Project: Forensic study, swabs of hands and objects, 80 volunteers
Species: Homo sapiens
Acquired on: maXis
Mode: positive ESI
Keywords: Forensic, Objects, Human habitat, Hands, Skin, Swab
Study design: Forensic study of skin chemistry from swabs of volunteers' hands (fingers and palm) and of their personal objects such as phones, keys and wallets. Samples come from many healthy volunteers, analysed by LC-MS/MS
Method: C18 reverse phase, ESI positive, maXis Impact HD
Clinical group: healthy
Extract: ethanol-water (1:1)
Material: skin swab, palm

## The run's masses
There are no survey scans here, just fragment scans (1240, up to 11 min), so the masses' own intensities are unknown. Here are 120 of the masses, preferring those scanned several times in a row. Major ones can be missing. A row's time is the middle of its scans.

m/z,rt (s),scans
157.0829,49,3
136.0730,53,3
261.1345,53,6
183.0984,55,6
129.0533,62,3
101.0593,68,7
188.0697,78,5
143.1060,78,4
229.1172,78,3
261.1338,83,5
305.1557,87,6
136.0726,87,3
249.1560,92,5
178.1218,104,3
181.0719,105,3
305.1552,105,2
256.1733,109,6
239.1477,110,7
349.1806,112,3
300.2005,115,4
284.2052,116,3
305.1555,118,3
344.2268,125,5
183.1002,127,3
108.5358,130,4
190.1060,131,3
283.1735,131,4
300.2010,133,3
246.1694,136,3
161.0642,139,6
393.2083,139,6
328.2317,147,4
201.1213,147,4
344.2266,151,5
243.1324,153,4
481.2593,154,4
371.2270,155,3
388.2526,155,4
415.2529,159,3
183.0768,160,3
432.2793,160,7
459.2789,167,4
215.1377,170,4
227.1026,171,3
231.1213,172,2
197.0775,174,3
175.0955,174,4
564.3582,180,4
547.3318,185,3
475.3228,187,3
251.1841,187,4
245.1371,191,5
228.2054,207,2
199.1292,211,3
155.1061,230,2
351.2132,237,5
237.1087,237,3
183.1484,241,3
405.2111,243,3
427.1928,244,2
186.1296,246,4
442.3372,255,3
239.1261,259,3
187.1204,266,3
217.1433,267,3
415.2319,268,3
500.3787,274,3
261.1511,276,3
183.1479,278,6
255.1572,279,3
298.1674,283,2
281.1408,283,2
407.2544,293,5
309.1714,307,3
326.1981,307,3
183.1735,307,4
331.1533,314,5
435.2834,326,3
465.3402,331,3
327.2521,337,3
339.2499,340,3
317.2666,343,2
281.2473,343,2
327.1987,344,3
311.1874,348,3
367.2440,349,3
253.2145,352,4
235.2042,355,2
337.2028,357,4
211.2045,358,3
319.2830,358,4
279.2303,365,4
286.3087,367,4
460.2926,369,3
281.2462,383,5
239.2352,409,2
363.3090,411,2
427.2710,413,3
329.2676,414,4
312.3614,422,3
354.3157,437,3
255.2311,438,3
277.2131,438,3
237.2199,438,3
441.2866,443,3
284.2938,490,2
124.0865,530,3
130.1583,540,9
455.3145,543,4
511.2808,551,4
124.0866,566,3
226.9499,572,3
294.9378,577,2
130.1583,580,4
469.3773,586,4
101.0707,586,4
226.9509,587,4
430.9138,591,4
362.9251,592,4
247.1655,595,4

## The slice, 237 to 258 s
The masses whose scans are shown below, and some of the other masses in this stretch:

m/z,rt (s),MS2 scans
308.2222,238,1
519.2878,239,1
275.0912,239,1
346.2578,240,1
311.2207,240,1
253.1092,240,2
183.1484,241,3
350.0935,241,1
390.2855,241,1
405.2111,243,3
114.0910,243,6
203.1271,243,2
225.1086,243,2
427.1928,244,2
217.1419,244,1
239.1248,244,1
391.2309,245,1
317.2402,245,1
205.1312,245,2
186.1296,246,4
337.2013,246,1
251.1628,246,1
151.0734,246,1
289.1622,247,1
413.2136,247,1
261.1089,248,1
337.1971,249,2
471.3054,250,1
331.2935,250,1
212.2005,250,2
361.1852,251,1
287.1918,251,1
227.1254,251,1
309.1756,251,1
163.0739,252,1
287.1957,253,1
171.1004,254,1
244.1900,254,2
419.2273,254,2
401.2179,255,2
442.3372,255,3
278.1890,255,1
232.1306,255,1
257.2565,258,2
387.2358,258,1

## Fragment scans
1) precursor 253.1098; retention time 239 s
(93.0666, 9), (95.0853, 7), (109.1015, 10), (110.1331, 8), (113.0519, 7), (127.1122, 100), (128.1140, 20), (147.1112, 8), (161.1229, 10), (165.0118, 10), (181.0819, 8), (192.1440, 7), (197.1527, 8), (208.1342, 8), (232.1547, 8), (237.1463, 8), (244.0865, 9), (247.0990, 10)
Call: Ion formula probably C10H21O5S+.
Peaks:
- 95.0853: C7H11+
- 109.1015: C8H13+
- 127.1122: C8H15O+ loss of C2H6O4S
Structure candidates for C10H20O5S [M+H]+, most likely first:
- 0.45 2-octanoyloxyethanesulfonic acid, CCCCCCCC(=O)OCCS(=O)(=O)O
- 0.55 something else

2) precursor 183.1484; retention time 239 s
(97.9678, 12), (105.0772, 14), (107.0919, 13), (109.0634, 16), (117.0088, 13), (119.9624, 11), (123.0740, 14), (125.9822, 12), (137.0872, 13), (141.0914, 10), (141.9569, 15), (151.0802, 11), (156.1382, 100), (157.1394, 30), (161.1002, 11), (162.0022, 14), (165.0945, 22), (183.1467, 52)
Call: Mass differences fit HCN to 156.1382. By mass alone: 156.1382 C9H18NO+. Formula: undetermined. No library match.

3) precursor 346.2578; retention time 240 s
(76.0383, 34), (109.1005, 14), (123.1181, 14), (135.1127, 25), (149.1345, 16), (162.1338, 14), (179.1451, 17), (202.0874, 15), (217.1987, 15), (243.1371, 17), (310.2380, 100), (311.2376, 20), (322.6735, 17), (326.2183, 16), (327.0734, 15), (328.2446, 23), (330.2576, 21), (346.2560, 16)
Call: Ion formula probably C18H36NO5+. Some main peaks are unassigned, so the spectrum may be mixed.

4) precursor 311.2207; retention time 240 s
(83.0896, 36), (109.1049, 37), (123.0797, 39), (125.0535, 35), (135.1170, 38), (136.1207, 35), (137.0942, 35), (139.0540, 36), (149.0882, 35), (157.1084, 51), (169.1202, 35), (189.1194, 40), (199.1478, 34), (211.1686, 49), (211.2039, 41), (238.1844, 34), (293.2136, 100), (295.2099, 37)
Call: Ion formula probably C18H31O4+. Some main peaks are unassigned, so the spectrum may be mixed.

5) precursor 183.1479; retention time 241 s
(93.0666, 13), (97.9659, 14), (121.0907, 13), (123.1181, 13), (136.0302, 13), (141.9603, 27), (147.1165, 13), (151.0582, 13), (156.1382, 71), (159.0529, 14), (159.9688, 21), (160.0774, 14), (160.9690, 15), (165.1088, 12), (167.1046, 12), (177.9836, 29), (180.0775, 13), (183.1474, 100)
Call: Ion formula probably C10H19N2O+. This scan alone may not settle the call. Some main peaks are unassigned, so the spectrum may be mixed.

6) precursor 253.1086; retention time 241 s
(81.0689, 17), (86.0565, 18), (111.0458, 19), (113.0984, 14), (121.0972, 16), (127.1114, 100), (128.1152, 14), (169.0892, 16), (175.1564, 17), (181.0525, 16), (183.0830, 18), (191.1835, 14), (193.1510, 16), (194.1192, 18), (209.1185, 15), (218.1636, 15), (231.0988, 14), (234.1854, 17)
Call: Ion formula probably C10H21O5S+.

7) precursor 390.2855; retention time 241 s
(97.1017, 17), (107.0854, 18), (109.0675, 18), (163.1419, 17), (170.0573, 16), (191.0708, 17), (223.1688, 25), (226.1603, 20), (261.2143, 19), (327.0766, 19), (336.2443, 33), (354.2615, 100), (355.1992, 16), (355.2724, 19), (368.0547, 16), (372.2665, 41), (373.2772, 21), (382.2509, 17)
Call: By mass alone: 107.0854 C8H11+, 97.1017 C7H13+. Formula: undetermined. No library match.

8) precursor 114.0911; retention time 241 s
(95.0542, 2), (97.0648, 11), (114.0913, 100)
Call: Ion formula C6H12NO+; adduct and structure open.
Peaks:
- 97.0648: C6H9O+ loss of NH3
- 114.0913: C6H12NO+ (precursor)

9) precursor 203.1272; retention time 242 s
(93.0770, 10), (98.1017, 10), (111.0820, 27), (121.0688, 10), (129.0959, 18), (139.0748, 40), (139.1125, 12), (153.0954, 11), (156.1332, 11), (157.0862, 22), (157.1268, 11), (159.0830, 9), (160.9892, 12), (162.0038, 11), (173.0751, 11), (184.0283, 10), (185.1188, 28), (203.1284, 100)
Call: Ion formula C10H19O4+; adduct and structure open.

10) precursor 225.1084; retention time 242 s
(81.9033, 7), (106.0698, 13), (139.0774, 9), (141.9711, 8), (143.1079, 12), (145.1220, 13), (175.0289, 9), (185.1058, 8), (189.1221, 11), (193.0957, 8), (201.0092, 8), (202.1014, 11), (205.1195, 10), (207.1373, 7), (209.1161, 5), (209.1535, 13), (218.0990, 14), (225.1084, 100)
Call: Ion formula C10H18NaO4+; adduct and structure open. Another ion of the same compound would help confirm this.

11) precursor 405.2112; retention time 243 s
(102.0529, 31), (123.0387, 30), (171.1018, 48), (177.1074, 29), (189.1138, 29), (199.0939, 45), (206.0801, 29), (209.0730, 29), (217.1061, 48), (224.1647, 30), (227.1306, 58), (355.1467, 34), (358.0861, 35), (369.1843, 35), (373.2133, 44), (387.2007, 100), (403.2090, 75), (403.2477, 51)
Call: Mass differences fit H2O to 387.2007. By mass alone: 171.1018 C9H15O3+. Formula: undetermined. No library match.

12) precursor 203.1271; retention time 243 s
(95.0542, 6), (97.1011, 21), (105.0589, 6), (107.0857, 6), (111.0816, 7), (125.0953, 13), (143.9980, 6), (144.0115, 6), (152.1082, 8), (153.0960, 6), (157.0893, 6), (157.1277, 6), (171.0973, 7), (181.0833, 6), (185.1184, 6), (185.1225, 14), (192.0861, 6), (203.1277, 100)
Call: Ion formula C10H19O4+; adduct and structure open.

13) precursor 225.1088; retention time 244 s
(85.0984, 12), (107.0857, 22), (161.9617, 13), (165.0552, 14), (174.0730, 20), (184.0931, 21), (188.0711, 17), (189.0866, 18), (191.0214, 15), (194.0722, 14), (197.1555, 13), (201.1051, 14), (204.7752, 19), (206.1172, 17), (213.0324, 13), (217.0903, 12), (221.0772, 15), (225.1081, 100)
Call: Ion formula C10H18NaO4+; adduct and structure open. Another ion of the same compound would help confirm this. Some main peaks are unassigned, so the spectrum may be mixed.

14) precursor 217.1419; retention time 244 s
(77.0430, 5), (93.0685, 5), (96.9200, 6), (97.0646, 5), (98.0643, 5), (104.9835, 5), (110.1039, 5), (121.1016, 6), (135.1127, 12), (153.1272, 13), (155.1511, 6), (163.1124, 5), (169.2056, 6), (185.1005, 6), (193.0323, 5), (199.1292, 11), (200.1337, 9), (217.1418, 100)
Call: Ion formula probably C11H21O4+.

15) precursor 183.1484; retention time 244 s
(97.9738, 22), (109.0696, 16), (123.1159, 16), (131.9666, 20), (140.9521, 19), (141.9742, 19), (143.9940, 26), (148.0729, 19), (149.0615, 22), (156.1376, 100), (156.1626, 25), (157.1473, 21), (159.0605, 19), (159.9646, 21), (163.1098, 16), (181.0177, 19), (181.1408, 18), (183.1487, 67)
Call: Ion formula probably C10H19N2O+. Some main peaks are unassigned, so the spectrum may be mixed.

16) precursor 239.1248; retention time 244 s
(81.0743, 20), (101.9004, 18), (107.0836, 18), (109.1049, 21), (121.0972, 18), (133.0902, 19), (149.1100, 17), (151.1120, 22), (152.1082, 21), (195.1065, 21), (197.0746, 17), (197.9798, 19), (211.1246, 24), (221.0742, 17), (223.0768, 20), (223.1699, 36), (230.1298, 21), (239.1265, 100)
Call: Ion formula C11H20NaO4+; adduct and structure open. Another ion of the same compound would help confirm this. Some main peaks are unassigned, so the spectrum may be mixed.

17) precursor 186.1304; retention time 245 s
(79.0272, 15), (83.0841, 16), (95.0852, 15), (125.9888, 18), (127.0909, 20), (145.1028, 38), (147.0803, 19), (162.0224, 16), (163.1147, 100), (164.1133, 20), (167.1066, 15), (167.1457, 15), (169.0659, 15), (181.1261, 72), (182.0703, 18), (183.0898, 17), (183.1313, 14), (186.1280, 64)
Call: By mass alone: 95.0852 C7H11+, 83.0841 C6H11+. Formula: undetermined. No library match.

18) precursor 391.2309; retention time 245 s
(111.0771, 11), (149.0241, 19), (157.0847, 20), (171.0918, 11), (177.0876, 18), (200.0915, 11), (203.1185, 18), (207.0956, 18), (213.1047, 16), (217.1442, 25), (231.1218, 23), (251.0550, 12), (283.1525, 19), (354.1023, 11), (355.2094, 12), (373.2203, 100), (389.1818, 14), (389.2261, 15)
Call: Ion formula probably C20H33F2O5+. This scan alone may not settle the call.

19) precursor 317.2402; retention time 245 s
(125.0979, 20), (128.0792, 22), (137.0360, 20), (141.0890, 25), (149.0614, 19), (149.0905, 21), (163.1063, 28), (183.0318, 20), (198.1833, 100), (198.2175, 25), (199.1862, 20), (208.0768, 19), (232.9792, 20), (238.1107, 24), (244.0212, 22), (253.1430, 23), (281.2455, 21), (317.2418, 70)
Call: By mass alone: 163.1063 C6H15N2O3+, 149.0905 C5H13N2O3+. Formula: undetermined. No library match.

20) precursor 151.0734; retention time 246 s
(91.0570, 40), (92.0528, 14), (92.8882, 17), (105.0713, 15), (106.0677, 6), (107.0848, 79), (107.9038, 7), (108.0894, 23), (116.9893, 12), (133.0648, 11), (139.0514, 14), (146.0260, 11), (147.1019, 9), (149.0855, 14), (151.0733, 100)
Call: Ion formula probably C7H12NaO2+. This scan alone may not settle the call.

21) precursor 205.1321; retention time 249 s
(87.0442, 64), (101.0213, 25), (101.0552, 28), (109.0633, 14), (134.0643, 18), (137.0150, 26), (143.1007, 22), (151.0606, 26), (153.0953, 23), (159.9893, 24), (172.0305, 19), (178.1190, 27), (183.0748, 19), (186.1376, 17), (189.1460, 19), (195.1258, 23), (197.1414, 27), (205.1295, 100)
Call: Formula: undetermined. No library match.

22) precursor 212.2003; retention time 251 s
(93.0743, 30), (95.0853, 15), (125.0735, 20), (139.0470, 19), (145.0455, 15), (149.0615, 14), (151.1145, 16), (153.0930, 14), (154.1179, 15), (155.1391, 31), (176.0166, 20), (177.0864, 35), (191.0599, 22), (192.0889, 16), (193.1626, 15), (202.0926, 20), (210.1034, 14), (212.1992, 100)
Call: Ion formula probably C13H26NO+. Some main peaks are unassigned, so the spectrum may be mixed.

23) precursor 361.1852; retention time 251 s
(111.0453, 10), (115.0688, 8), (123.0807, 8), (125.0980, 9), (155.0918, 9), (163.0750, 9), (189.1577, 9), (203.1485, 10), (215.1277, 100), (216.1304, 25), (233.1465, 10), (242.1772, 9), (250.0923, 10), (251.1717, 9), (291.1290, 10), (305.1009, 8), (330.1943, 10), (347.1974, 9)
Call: Mass differences fit C6H10O4 to 215.1277. By mass alone: 155.0918 C6H11N4O+, 123.0807 C8H11O+. Formula: undetermined. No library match.

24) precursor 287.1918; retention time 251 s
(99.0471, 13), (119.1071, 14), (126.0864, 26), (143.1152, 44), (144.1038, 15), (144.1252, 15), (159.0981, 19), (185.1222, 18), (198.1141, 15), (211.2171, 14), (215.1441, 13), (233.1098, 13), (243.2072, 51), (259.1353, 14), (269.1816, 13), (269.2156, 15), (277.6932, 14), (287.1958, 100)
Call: Mass differences fit H2O to 269.1816. Formula: undetermined. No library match.

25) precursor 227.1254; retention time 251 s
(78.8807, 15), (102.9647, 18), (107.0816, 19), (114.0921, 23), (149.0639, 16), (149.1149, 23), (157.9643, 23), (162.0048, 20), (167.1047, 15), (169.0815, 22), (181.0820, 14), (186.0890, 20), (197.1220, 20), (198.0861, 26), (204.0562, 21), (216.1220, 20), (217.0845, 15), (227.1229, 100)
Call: Mass differences fit C2H4O2 to 167.1047. Formula: undetermined. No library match.

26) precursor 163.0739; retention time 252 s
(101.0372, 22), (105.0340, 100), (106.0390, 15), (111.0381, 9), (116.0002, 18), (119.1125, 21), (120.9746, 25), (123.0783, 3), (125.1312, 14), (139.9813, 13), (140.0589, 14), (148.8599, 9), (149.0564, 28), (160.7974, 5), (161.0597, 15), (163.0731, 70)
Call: Formula candidates: C10H11O2+ 0.45. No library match.

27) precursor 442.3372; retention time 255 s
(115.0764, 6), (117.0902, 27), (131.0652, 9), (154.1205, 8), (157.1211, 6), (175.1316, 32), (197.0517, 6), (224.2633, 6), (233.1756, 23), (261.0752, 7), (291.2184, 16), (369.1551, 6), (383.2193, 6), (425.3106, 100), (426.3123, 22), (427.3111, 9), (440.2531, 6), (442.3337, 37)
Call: [M+NH4]+ of C21H44O8, probably PPG (7), CC(O)COC(C)COC(C)COC(C)COC(C)COC(C)COC(C)CO. This scan alone may not settle the call.
Peaks:
- 117.0902: C6H13O2+
- 157.1211: C9H17O2+
- 175.1316: C9H19O3+
- 233.1756: C12H25O4+
- 425.3106: C21H45O8+ loss of NH3
- 442.3337: C21H48NO8+ (precursor)
Structure candidates for C21H44O8 [M+NH4]+, most likely first:
- 0.74 PPG (7), CC(O)COC(C)COC(C)COC(C)COC(C)COC(C)COC(C)CO
- 0.26 something else

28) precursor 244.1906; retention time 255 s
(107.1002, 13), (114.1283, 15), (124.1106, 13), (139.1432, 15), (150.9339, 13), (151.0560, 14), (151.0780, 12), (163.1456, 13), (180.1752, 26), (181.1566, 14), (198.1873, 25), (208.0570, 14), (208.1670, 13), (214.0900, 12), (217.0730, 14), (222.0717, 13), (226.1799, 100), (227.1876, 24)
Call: Likely formula C13H25NO3 ([M+H]+, ion C13H26NO3+).

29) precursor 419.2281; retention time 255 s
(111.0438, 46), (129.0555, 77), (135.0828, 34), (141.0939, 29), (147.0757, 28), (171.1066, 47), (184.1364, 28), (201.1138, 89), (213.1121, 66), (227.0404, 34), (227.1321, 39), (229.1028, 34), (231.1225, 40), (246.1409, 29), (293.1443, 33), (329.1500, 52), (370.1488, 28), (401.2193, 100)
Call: Ion formula probably C20H35O9+. This scan alone may not settle the call.

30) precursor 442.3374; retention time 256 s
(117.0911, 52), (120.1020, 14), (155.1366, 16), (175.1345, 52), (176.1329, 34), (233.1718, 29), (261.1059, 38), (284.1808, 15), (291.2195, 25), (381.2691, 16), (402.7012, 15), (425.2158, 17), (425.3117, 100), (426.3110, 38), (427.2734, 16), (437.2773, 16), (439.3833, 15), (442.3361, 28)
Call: Ion formula probably C21H48NO8+.

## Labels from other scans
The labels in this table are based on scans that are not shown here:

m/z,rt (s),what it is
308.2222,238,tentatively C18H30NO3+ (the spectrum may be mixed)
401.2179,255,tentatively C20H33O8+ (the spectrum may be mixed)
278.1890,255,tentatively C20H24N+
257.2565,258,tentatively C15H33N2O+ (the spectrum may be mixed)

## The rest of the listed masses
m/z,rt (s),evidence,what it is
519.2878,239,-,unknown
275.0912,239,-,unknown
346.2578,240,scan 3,tentatively C18H36NO5+ (the spectrum may be mixed)
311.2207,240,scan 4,tentatively C18H31O4+ (the spectrum may be mixed)
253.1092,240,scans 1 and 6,tentatively C10H21O5S+
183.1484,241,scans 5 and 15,tentatively C10H19N2O+ (the spectrum may be mixed)
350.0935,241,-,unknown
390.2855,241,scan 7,unknown
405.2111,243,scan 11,unknown
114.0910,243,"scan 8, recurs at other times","C6H12NO+ (perhaps background, or a peak's tail)"
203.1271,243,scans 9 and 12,probably C10H19O4+
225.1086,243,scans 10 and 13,probably C10H18NaO4+
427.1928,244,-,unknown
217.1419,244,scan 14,tentatively C11H21O4+
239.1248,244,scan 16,probably C11H20NaO4+ (the spectrum may be mixed)
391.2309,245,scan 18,tentatively C20H33F2O5+
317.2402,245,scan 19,unknown
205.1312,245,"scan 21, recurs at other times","unknown (perhaps background, or a peak's tail)"
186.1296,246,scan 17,unknown
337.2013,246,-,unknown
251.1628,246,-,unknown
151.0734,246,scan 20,tentatively C7H12NaO2+
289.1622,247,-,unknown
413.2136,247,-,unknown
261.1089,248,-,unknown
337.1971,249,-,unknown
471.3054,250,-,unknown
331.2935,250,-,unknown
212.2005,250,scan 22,tentatively C13H26NO+ (the spectrum may be mixed)
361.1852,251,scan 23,unknown
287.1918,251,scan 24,unknown
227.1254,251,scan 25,unknown
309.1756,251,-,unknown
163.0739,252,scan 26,unknown
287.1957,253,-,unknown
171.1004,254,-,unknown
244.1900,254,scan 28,probably C13H25NO3 [M+H]+
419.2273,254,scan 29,tentatively C20H35O9+
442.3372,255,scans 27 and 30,"likely PPG (7), C21H44O8 [M+NH4]+, usually a lab contaminant"
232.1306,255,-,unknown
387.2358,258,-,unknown